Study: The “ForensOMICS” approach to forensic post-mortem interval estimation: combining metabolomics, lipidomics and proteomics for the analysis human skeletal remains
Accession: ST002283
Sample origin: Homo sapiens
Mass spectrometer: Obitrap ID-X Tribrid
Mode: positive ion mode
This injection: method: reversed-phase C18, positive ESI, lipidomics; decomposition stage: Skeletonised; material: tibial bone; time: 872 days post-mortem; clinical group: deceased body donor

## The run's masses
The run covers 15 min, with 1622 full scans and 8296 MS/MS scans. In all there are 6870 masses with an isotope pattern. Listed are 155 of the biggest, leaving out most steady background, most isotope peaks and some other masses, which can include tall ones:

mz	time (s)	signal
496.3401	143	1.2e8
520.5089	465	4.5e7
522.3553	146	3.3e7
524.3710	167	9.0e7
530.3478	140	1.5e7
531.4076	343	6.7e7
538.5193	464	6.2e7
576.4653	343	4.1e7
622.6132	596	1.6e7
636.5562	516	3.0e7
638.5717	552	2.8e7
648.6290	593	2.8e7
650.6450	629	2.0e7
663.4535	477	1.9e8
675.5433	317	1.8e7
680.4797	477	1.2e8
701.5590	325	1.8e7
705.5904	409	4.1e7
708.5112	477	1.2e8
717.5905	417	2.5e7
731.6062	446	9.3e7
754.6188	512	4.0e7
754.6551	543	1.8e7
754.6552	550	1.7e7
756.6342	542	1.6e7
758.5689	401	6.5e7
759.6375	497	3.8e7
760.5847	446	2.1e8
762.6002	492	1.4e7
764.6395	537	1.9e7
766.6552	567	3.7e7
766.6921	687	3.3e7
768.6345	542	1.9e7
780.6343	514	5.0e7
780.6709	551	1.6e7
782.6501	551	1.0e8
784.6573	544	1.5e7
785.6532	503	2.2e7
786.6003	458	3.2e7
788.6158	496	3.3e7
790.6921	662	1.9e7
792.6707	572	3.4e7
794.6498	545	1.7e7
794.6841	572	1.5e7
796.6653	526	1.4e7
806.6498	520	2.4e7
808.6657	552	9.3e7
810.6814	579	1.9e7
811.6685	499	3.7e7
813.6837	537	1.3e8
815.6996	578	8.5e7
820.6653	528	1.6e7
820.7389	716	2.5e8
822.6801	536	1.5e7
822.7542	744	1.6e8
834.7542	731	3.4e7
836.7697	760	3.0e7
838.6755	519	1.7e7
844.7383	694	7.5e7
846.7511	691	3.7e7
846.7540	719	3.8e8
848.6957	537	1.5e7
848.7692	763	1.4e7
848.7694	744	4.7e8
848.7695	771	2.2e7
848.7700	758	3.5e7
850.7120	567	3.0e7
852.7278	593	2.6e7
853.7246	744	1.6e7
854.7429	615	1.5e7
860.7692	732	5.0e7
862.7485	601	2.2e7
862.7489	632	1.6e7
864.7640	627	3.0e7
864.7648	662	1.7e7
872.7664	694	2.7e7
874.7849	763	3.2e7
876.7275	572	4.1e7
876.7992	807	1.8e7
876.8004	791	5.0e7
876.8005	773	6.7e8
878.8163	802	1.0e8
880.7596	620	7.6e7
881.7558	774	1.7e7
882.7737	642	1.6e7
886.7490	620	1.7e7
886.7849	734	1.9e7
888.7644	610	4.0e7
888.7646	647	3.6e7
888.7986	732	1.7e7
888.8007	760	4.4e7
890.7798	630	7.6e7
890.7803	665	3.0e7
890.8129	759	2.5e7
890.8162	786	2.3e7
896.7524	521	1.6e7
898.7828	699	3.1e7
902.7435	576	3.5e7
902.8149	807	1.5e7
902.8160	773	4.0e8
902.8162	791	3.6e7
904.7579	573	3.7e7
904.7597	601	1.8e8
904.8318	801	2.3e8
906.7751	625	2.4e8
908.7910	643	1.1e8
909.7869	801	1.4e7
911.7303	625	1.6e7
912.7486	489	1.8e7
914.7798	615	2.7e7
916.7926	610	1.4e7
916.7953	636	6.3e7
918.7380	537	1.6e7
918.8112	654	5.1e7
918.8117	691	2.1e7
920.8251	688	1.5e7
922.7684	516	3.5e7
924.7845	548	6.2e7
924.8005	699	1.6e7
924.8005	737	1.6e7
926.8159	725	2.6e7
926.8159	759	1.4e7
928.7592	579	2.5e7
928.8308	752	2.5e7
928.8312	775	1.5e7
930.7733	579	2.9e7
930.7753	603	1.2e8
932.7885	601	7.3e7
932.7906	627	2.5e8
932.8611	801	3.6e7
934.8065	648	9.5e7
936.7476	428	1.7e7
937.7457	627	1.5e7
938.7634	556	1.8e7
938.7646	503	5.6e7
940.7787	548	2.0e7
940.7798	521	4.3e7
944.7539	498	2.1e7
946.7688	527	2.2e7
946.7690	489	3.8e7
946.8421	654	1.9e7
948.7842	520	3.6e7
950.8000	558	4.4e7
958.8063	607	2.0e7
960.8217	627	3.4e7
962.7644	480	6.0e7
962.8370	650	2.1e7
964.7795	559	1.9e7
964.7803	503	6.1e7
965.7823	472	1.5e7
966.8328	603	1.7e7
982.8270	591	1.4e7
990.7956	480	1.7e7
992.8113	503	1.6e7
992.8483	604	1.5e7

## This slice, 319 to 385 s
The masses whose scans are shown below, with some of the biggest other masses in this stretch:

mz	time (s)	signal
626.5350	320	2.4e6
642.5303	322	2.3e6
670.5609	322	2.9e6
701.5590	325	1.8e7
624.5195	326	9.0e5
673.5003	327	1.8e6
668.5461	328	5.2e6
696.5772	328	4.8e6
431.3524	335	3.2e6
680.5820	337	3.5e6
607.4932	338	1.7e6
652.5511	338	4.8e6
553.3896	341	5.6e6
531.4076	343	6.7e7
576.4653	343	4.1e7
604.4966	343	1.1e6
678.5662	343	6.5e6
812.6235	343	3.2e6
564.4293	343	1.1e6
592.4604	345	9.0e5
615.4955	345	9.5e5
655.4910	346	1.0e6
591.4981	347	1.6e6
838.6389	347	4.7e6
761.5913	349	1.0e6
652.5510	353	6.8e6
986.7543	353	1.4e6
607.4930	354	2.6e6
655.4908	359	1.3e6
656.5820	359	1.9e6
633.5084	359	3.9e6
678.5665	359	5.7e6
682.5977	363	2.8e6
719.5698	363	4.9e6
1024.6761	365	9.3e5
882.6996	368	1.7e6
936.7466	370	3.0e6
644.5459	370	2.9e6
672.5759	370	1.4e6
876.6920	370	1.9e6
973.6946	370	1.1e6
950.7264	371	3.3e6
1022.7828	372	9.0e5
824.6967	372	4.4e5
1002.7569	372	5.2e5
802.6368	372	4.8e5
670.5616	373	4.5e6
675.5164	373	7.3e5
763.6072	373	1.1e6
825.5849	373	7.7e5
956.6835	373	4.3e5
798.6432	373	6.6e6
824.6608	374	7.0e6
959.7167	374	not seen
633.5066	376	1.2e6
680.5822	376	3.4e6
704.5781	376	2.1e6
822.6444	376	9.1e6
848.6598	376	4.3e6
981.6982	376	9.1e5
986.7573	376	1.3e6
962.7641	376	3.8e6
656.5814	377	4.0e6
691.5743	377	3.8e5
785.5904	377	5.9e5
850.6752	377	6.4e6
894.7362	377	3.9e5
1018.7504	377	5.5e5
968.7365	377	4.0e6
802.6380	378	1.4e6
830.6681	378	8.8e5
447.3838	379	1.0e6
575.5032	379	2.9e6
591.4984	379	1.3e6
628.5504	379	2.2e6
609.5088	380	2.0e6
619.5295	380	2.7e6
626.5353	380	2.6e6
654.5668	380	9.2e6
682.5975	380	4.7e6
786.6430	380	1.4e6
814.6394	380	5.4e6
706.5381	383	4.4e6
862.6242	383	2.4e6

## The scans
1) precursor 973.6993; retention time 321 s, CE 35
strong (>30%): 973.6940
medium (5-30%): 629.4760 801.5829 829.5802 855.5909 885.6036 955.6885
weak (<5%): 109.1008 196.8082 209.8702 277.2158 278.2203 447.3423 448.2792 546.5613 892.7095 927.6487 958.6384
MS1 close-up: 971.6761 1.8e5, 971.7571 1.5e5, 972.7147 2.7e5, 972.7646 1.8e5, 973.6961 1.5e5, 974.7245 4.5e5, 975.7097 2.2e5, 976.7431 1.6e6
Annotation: Mass differences fit H2O to 955.6885. Low-mass fragments fit 109.1008 C8H13+. No formula scored well. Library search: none.

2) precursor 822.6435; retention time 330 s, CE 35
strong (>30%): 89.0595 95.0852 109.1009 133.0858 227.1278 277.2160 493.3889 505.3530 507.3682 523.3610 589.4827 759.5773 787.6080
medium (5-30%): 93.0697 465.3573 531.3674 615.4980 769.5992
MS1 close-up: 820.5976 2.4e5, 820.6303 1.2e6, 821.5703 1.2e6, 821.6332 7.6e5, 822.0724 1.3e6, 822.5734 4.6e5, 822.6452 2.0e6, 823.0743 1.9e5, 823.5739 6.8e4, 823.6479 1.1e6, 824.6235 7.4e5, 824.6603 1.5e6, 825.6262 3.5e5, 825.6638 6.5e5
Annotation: Mass differences fit H2O + NH3 to 787.6080. Low-mass fragments fit 109.1009 C8H13+, 95.0852 C7H11+, 93.0697 C7H9+, 89.0595 C4H9O2+. Commonly read as 89.0595 (polyethylene glycol unit), though other structures fit. No formula scored well. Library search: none.

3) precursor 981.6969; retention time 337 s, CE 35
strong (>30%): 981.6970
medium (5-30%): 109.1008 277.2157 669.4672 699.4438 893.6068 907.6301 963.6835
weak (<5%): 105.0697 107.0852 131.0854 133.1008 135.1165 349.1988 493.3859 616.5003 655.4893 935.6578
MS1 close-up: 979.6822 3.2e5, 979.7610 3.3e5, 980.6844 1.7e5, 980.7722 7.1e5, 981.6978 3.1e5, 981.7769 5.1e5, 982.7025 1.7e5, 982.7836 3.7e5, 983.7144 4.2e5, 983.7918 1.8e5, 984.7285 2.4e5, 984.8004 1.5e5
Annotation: Mass differences fit H2O to 963.6835. Low-mass fragments fit 131.0854 C10H11+, 109.1008 C8H13+, 107.0852 C8H11+, 105.0697 C8H9+. No formula scored well. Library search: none. The spectrum may be mixed.

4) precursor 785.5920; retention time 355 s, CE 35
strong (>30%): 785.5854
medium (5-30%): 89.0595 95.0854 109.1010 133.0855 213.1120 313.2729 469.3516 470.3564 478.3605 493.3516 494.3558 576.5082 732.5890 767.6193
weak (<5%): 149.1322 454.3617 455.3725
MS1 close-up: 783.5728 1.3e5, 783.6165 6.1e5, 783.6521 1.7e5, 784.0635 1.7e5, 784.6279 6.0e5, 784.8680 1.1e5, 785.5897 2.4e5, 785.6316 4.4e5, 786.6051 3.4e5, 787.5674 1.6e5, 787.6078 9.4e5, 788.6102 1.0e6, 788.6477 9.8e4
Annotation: Low-mass fragments fit 149.1322 C11H17+, 109.1010 C8H13+, 95.0854 C7H11+, 89.0595 C4H9O2+. Commonly read as 89.0595 (polyethylene glycol unit), though other structures fit. No formula scored well. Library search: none. The spectrum may be mixed.

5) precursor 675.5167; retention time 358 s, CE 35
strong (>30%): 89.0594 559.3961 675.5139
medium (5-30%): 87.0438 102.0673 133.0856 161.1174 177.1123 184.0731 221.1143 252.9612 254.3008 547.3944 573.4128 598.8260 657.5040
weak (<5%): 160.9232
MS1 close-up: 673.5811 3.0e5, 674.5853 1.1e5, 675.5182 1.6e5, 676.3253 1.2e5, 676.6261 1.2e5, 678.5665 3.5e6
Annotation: Best ion formula, uncertain: C39H72NaO7+.
Assigned peaks: m/z 87.0438 C4H7O2+; m/z 161.1174 C8H17O3+; m/z 221.1143 C11H18NaO3+; m/z 547.3944 C31H56NaO6+; m/z 559.3961 C32H56NaO6+; m/z 573.4128 C33H58NaO6+; m/z 657.5040 C39H70NaO6+ loss of H2O; m/z 675.5139 C39H72NaO7+ precursor

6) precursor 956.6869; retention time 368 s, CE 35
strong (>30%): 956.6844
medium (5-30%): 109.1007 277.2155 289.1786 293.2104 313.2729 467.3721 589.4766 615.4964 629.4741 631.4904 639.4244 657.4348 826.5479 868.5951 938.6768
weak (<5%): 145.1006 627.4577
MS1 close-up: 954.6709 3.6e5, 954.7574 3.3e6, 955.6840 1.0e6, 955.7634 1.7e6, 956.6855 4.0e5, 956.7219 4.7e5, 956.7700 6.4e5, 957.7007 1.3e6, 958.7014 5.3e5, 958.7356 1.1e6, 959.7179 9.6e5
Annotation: Mass differences fit H2O to 938.6768. Low-mass fragments fit 145.1006 C11H13+, 109.1007 C8H13+. No formula scored well. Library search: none. The spectrum may be mixed.

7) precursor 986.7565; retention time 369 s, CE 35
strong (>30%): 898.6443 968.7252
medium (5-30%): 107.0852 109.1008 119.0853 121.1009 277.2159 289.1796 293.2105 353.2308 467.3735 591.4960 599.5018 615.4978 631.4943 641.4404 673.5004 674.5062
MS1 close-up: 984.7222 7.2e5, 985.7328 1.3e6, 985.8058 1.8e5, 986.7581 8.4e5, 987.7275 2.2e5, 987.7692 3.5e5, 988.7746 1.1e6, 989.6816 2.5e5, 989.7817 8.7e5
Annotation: Low-mass fragments fit 119.0853 C9H11+, 109.1008 C8H13+, 107.0852 C8H11+. No formula scored well. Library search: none.

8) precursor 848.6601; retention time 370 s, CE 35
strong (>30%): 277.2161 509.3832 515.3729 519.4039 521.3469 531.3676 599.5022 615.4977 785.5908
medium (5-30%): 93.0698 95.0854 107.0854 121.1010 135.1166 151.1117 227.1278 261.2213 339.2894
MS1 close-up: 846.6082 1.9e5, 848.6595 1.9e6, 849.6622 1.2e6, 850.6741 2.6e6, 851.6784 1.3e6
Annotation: Best ion formula, uncertain: C50H90NO9+.
Assigned peaks: m/z 93.0698 C7H9+; m/z 95.0854 C7H11+; m/z 107.0854 C8H11+; m/z 151.1117 C10H15O+; m/z 227.1278 C12H19O4+; m/z 261.2213 C18H29O+; m/z 277.2161 C18H29O2+; m/z 339.2894 C21H39O3+; m/z 509.3832 C30H53O6+; m/z 515.3729 C32H51O5+; m/z 519.4039 C32H55O5+; m/z 521.3469 C30H49O7+; m/z 531.3676 C32H51O6+; m/z 599.5022 C39H67O4+; m/z 615.4977 C39H67O5+; m/z 785.5908 C48H81O8+

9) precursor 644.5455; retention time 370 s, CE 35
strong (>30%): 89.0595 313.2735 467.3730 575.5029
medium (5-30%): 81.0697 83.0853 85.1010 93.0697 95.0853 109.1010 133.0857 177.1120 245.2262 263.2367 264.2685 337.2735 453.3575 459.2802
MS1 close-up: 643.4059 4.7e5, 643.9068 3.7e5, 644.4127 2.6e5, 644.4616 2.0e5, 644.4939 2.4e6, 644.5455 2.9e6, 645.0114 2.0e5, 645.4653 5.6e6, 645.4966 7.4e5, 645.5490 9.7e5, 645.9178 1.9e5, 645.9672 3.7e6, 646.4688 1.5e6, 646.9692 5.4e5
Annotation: Best ion formula, uncertain: C37H74NO7+. Estimated probability 0.53. The spectrum may be mixed.
Assigned peaks: m/z 81.0697 C6H9+; m/z 83.0853 C6H11+; m/z 85.1010 C6H13+; m/z 93.0697 C7H9+; m/z 95.0853 C7H11+; m/z 109.1010 C8H13+; m/z 245.2262 C18H29+; m/z 263.2367 C18H31O+; m/z 264.2685 C18H34N+; m/z 313.2735 C19H37O3+; m/z 337.2735 C21H37O3+

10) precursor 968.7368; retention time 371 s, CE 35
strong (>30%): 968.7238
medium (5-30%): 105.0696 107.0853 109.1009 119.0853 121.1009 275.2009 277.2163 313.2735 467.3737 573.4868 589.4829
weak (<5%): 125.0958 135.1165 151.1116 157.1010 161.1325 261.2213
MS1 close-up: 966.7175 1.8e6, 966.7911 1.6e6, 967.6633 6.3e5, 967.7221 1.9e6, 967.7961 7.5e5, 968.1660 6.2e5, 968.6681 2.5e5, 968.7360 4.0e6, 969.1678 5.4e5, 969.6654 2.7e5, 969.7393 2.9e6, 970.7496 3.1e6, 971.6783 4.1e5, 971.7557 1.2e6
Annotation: Low-mass fragments fit 161.1325 C12H17+, 157.1010 C12H13+, 151.1116 C10H15O+, 125.0958 C8H13O+, 119.0853 C9H11+, 109.1009 C8H13+, 107.0853 C8H11+, 105.0696 C8H9+. No formula scored well. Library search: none.

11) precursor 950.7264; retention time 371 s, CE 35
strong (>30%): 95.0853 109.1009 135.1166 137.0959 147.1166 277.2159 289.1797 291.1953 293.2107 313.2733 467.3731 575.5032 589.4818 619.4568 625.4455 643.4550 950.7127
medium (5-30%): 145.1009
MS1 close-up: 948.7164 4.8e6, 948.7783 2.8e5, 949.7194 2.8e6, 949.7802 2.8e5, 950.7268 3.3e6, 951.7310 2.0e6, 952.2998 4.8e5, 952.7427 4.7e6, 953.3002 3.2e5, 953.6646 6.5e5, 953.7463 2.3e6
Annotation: Low-mass fragments fit 147.1166 C11H15+, 145.1009 C11H13+, 137.0959 C9H13O+, 109.1009 C8H13+, 95.0853 C7H11+. No formula scored well. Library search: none.

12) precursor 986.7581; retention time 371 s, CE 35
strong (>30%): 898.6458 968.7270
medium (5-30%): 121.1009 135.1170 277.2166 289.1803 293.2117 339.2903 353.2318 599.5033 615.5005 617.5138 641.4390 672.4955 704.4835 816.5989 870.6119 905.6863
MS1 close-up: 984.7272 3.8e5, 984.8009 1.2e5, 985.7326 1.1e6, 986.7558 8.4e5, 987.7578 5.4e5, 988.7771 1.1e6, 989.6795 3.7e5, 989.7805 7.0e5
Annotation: No formula scored well. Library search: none.

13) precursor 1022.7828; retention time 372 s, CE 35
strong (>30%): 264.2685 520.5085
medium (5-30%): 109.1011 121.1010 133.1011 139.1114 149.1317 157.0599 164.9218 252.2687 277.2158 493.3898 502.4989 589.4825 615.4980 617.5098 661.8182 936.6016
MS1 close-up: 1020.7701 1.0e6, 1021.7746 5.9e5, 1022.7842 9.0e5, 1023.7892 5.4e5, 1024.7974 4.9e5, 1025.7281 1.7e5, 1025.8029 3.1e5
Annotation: Low-mass fragments fit 157.0599 C6H9N2O3+, 149.1317 C11H17+, 139.1114 C9H15O+, 109.1011 C8H13+. No formula scored well. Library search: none.

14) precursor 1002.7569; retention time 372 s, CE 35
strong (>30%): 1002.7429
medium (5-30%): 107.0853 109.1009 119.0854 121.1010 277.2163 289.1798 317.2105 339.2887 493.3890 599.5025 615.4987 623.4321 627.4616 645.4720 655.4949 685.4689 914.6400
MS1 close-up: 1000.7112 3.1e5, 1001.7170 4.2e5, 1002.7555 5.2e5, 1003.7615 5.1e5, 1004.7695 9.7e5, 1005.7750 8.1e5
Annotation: Low-mass fragments fit 119.0854 C9H11+, 109.1009 C8H13+, 107.0853 C8H11+. No formula scored well. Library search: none.

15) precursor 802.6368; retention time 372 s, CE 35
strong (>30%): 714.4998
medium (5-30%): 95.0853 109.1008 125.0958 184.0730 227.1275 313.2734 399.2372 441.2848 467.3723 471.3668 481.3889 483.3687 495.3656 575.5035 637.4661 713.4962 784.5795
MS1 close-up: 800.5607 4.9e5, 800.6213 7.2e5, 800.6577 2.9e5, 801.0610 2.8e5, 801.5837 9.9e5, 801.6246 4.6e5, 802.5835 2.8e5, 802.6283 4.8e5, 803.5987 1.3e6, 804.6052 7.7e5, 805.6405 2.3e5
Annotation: Low-mass fragments fit 125.0958 C8H13O+, 109.1008 C8H13+, 95.0853 C7H11+. No formula scored well. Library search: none.

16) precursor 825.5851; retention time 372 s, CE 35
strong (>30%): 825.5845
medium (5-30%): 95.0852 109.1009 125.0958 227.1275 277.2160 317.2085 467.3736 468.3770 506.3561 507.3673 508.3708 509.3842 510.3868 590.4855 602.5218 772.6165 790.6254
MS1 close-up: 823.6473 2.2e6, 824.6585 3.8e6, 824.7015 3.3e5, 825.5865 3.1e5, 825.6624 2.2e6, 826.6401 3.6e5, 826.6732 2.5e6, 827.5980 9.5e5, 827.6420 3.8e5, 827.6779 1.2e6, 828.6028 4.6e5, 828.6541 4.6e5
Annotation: Low-mass fragments fit 125.0958 C8H13O+, 109.1009 C8H13+, 95.0852 C7H11+. No formula scored well. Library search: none. The spectrum may be mixed.

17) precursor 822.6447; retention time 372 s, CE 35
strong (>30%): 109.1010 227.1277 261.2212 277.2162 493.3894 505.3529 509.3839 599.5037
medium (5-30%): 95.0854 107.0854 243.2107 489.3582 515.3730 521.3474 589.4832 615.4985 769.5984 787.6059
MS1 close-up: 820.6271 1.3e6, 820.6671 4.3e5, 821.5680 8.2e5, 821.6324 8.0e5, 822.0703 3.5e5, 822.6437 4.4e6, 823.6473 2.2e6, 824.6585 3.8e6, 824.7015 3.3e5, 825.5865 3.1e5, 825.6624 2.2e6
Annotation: Best ion formula, uncertain: C48H88NO9+.
Assigned peaks: m/z 95.0854 C7H11+; m/z 107.0854 C8H11+; m/z 109.1010 C8H13+; m/z 227.1277 C12H19O4+; m/z 243.2107 C18H27+; m/z 261.2212 C18H29O+; m/z 277.2162 C18H29O2+; m/z 489.3582 C30H49O5+; m/z 493.3894 C30H53O5+; m/z 505.3529 C30H49O6+; m/z 509.3839 C30H53O6+; m/z 521.3474 C30H49O7+; m/z 589.4832 C37H65O5+; m/z 599.5037 C39H67O4+; m/z 615.4985 C39H67O5+; m/z 769.5984 C48H81O7+ loss of 2 H2O + NH3; m/z 787.6059 C48H83O8+ loss of H2O + NH3

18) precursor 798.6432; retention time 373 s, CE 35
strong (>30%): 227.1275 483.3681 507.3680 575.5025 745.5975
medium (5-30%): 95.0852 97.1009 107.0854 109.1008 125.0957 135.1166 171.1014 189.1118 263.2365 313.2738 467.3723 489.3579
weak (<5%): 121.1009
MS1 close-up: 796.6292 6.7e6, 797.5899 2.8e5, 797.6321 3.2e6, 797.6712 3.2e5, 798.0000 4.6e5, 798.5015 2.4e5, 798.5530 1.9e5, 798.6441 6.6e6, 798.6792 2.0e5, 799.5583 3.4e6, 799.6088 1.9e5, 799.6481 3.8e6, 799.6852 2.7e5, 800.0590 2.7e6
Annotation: Best ion formula, uncertain: C46H88NO9+. Estimated probability 0.69.
Assigned peaks: m/z 95.0852 C7H11+; m/z 97.1009 C7H13+; m/z 107.0854 C8H11+; m/z 109.1008 C8H13+; m/z 125.0957 C8H13O+; m/z 171.1014 C9H15O3+; m/z 189.1118 C9H17O4+; m/z 227.1275 C12H19O4+; m/z 263.2365 C18H31O+; m/z 313.2738 C19H37O3+; m/z 467.3723 C28H51O5+; m/z 483.3681 C28H51O6+; m/z 575.5025 C37H67O4+; m/z 745.5975 C46H81O7+ loss of 2 H2O + NH3

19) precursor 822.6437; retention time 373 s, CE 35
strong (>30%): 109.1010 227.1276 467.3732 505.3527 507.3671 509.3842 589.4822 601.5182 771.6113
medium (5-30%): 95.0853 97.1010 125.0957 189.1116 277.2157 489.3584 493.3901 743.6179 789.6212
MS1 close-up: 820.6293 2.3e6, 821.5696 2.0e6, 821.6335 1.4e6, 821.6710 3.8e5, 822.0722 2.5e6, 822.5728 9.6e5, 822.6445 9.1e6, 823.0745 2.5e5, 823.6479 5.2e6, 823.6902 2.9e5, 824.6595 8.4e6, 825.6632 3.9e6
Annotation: Low-mass fragments fit 125.0957 C8H13O+, 109.1010 C8H13+, 97.1010 C7H13+, 95.0853 C7H11+. No formula scored well. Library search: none.

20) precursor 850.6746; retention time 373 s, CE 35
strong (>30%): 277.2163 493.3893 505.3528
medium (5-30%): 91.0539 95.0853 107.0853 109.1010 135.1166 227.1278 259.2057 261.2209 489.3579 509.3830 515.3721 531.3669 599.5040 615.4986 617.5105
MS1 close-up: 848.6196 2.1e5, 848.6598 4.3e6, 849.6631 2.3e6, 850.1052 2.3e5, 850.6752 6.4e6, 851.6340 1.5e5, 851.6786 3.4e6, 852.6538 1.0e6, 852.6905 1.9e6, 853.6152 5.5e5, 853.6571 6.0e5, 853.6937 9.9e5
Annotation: Best ion formula, uncertain: C50H92NO9+. Estimated probability 0.66.
Assigned peaks: m/z 91.0539 C7H7+; m/z 95.0853 C7H11+; m/z 107.0853 C8H11+; m/z 109.1010 C8H13+; m/z 227.1278 C12H19O4+; m/z 259.2057 C18H27O+; m/z 261.2209 C18H29O+; m/z 277.2163 C18H29O2+; m/z 489.3579 C30H49O5+; m/z 493.3893 C30H53O5+; m/z 505.3528 C30H49O6+; m/z 509.3830 C30H53O6+; m/z 599.5040 C39H67O4+; m/z 615.4986 C39H67O5+; m/z 617.5105 C39H69O5+

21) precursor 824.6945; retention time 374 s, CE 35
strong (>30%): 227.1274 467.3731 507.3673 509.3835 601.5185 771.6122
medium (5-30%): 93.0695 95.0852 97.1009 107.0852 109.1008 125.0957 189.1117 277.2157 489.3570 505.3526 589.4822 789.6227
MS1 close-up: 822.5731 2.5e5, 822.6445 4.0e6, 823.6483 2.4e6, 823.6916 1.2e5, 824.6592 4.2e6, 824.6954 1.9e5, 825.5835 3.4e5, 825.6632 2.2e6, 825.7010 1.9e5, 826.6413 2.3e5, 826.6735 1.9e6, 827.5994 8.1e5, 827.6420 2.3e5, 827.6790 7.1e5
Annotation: Best ion formula, uncertain: C49H94NO8+. The spectrum may be mixed.
Assigned peaks: m/z 93.0695 C7H9+; m/z 95.0852 C7H11+; m/z 97.1009 C7H13+; m/z 107.0852 C8H11+; m/z 109.1008 C8H13+; m/z 125.0957 C8H13O+; m/z 189.1117 C9H17O4+; m/z 227.1274 C12H19O4+; m/z 277.2157 C18H29O2+; m/z 467.3731 C28H51O5+; m/z 509.3835 C30H53O6+

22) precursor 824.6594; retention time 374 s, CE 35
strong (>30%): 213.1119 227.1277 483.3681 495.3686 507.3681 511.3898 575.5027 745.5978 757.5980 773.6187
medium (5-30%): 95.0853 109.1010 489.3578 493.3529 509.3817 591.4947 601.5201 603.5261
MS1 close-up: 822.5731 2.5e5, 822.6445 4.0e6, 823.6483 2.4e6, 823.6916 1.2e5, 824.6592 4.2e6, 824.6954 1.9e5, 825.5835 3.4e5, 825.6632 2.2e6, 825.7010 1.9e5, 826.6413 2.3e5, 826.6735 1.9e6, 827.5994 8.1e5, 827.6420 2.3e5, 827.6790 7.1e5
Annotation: Best ion formula, uncertain: C48H90NO9+. A better scan would help confirm this. Estimated probability 0.77.
Assigned peaks: m/z 95.0853 C7H11+; m/z 109.1010 C8H13+; m/z 213.1119 C11H17O4+; m/z 227.1277 C12H19O4+; m/z 483.3681 C28H51O6+; m/z 493.3529 C29H49O6+; m/z 495.3686 C29H51O6+; m/z 507.3681 C30H51O6+; m/z 509.3817 C30H53O6+; m/z 575.5027 C37H67O4+; m/z 591.4947 C37H67O5+; m/z 601.5201 C39H69O4+; m/z 745.5978 C46H81O7+; m/z 757.5980 C47H81O7+; m/z 773.6187 C47H83NO7+•

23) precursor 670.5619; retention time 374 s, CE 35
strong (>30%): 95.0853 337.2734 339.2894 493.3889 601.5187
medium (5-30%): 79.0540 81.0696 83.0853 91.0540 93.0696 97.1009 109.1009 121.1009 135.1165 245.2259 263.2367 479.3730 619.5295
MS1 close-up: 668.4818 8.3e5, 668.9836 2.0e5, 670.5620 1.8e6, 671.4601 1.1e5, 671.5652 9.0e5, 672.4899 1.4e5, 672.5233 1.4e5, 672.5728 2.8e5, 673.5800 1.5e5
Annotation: The ion is C39H76NO7+. Estimated probability 0.91.
Assigned peaks: m/z 79.0540 C6H7+; m/z 81.0696 C6H9+; m/z 83.0853 C6H11+; m/z 91.0540 C7H7+; m/z 93.0696 C7H9+; m/z 95.0853 C7H11+; m/z 97.1009 C7H13+; m/z 109.1009 C8H13+; m/z 245.2259 C18H29+; m/z 263.2367 C18H31O+; m/z 337.2734 C21H37O3+; m/z 339.2894 C21H39O3+

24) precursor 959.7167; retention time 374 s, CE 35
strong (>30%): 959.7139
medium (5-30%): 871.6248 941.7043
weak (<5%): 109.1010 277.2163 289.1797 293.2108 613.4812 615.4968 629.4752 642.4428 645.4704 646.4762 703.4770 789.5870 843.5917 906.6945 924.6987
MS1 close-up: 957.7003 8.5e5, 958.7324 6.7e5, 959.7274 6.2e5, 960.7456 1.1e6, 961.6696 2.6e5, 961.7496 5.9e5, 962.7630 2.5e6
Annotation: Mass differences fit H2O to 941.7043. Low-mass fragments fit 109.1010 C8H13+. No formula scored well. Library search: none.

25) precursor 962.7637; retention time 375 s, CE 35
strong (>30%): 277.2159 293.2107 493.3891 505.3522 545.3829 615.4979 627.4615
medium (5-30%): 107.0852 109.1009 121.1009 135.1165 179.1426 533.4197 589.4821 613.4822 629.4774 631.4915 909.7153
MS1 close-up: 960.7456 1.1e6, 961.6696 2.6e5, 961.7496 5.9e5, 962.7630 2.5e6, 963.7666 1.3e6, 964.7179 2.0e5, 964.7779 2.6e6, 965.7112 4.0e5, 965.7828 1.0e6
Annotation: Best ion formula, uncertain: C57H104NO10+.
Assigned peaks: m/z 107.0852 C8H11+; m/z 109.1009 C8H13+; m/z 179.1426 C12H19O+; m/z 277.2159 C18H29O2+; m/z 293.2107 C18H29O3+; m/z 493.3891 C30H53O5+; m/z 505.3522 C30H49O6+; m/z 533.4197 C33H57O5+; m/z 545.3829 C33H53O6+; m/z 589.4821 C37H65O5+; m/z 613.4822 C39H65O5+; m/z 615.4979 C39H67O5+; m/z 629.4774 C39H65O6+; m/z 631.4915 C39H67O6+; m/z 909.7153 C57H97O8+ loss of 2 H2O + NH3

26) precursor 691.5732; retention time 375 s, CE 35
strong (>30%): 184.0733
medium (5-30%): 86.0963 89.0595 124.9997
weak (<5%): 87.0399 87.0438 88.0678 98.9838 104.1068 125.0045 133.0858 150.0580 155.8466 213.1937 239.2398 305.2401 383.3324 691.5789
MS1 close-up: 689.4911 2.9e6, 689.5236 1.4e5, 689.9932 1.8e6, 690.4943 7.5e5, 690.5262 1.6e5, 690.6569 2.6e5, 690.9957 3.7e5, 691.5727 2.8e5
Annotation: Likely formula C38H79N2O6P ([M+H]+, ion C38H80N2O6P+). Estimated probability 0.91. Likely class: Sphingolipids.
Assigned peaks: m/z 86.0963 C5H12N+; m/z 124.9997 C2H6O4P+; m/z 184.0733 C5H15NO4P+; m/z 691.5789 C38H80N2O6P+ precursor

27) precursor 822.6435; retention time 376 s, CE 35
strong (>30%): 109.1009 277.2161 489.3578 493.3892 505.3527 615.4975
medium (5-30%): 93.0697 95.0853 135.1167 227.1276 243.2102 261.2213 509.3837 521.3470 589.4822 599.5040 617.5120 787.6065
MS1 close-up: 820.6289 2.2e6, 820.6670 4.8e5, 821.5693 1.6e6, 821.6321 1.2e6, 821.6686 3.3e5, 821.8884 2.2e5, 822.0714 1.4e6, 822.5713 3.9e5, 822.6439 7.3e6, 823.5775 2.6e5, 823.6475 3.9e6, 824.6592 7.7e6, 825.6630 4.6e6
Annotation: Best ion formula, uncertain: C48H88NO9+. Estimated probability 0.53.
Assigned peaks: m/z 93.0697 C7H9+; m/z 95.0853 C7H11+; m/z 109.1009 C8H13+; m/z 227.1276 C12H19O4+; m/z 243.2102 C18H27+; m/z 261.2213 C18H29O+; m/z 277.2161 C18H29O2+; m/z 489.3578 C30H49O5+; m/z 493.3892 C30H53O5+; m/z 505.3527 C30H49O6+; m/z 509.3837 C30H53O6+; m/z 521.3470 C30H49O7+; m/z 589.4822 C37H65O5+; m/z 599.5040 C39H67O4+; m/z 615.4975 C39H67O5+; m/z 617.5120 C39H69O5+; m/z 787.6065 C48H83O8+ loss of H2O + NH3

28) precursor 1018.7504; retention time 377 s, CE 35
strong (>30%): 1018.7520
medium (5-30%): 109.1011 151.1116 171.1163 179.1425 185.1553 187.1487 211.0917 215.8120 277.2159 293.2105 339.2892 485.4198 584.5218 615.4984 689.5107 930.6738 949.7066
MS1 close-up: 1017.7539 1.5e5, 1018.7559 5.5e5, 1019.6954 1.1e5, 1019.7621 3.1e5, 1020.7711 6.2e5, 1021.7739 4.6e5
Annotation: Best ion formula, uncertain: C59H104NO12+. A better scan would help confirm this. Estimated probability 0.71.
Assigned peaks: m/z 109.1011 C8H13+; m/z 151.1116 C10H15O+; m/z 171.1163 C13H15+; m/z 179.1425 C12H19O+; m/z 187.1487 C14H19+; m/z 277.2159 C18H29O2+; m/z 293.2105 C18H29O3+; m/z 339.2892 C21H39O3+; m/z 485.4198 C29H57O5+; m/z 584.5218 C35H70NO5+; m/z 615.4984 C39H67O5+; m/z 930.6738 C55H94O11+•; m/z 1018.7520 C59H104NO12+ precursor

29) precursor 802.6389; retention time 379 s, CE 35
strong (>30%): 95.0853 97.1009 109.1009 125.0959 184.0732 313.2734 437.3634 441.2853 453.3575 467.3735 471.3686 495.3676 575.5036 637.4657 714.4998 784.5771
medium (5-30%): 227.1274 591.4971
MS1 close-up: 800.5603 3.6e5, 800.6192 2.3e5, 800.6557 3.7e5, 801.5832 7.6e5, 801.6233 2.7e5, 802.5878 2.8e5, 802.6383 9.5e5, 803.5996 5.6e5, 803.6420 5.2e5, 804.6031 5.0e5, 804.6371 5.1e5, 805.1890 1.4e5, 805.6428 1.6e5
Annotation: Low-mass fragments fit 125.0959 C8H13O+, 109.1009 C8H13+, 97.1009 C7H13+, 95.0853 C7H11+. No formula scored well. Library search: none.

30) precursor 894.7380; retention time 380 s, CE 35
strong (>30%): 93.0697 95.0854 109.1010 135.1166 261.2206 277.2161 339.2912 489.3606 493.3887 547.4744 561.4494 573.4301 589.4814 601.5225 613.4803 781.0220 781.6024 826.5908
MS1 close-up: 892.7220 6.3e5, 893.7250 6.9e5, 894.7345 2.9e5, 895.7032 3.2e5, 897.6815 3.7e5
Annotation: Low-mass fragments fit 109.1010 C8H13+, 95.0854 C7H11+, 93.0697 C7H9+. No formula scored well. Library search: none.

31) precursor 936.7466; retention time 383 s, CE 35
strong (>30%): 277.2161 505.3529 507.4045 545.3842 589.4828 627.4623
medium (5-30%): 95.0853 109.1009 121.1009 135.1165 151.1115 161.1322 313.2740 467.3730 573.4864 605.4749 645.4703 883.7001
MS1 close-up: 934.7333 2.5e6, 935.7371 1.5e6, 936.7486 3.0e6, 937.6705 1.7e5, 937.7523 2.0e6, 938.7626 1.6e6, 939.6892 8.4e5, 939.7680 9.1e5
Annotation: Low-mass fragments fit 161.1322 C12H17+, 151.1115 C10H15O+, 109.1009 C8H13+, 95.0853 C7H11+. No formula scored well. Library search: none.

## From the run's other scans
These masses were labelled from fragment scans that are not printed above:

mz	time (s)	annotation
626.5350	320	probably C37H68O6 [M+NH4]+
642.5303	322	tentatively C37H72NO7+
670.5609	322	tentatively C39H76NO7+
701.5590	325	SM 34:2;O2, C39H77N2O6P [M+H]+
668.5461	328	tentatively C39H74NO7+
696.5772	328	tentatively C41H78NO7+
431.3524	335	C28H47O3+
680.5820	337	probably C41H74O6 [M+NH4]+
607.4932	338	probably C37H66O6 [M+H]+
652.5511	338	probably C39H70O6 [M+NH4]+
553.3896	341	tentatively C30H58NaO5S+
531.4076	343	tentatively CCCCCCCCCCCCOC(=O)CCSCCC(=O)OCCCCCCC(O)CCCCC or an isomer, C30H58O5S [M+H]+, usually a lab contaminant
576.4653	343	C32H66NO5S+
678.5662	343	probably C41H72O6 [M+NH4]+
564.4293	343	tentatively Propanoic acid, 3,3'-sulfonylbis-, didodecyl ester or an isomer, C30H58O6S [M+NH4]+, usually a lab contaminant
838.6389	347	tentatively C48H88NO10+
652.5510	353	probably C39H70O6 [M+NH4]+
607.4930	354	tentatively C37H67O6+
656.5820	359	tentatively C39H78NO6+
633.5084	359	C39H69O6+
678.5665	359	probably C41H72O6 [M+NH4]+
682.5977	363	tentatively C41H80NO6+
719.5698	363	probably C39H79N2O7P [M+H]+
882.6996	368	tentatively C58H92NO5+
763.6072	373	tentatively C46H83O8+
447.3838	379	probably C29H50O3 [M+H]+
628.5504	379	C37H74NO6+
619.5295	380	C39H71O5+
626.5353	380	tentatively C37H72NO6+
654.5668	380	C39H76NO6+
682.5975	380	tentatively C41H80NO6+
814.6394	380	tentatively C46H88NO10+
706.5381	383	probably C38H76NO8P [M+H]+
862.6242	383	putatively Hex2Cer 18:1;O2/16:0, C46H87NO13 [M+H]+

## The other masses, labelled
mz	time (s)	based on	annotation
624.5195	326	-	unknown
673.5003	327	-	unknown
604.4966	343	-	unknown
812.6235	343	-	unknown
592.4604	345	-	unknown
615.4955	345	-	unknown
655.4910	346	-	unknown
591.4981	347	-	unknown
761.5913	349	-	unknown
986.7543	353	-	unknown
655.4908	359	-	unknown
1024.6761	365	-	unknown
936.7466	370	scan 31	unknown
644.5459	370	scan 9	tentatively C37H74NO7+ (the spectrum may be mixed)
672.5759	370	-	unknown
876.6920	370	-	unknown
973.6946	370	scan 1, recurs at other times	unknown (perhaps background, or a peak's tail)
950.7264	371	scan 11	unknown
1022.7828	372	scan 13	unknown
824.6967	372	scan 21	tentatively C49H94NO8+ (the spectrum may be mixed)
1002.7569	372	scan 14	unknown
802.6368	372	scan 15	unknown
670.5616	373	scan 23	C39H76NO7+
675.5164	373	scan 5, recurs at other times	tentatively C39H72NaO7+ (perhaps background, or a peak's tail)
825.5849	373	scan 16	unknown
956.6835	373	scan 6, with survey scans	probably an isotope peak of 955.6827
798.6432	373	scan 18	tentatively C46H88NO9+
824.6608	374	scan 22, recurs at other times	tentatively C48H90NO9+ (perhaps background, or a peak's tail)
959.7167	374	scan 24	unknown
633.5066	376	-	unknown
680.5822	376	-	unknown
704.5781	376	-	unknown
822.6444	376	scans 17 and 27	tentatively C48H88NO9+
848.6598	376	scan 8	tentatively C50H90NO9+
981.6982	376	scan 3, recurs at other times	unknown (perhaps background, or a peak's tail)
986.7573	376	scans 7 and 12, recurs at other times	unknown (perhaps background, or a peak's tail)
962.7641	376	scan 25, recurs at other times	tentatively C57H104NO10+ (perhaps background, or a peak's tail)
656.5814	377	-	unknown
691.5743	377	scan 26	probably C38H79N2O6P [M+H]+
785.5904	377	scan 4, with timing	probably an in-source fragment of the molecule that gives 848.6598 (tentatively C50H90NO9+)
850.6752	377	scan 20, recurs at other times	tentatively C50H92NO9+ (perhaps background, or a peak's tail)
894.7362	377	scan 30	unknown
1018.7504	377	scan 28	tentatively C59H104NO12+
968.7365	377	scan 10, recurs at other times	unknown (perhaps background, or a peak's tail)
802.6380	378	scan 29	unknown
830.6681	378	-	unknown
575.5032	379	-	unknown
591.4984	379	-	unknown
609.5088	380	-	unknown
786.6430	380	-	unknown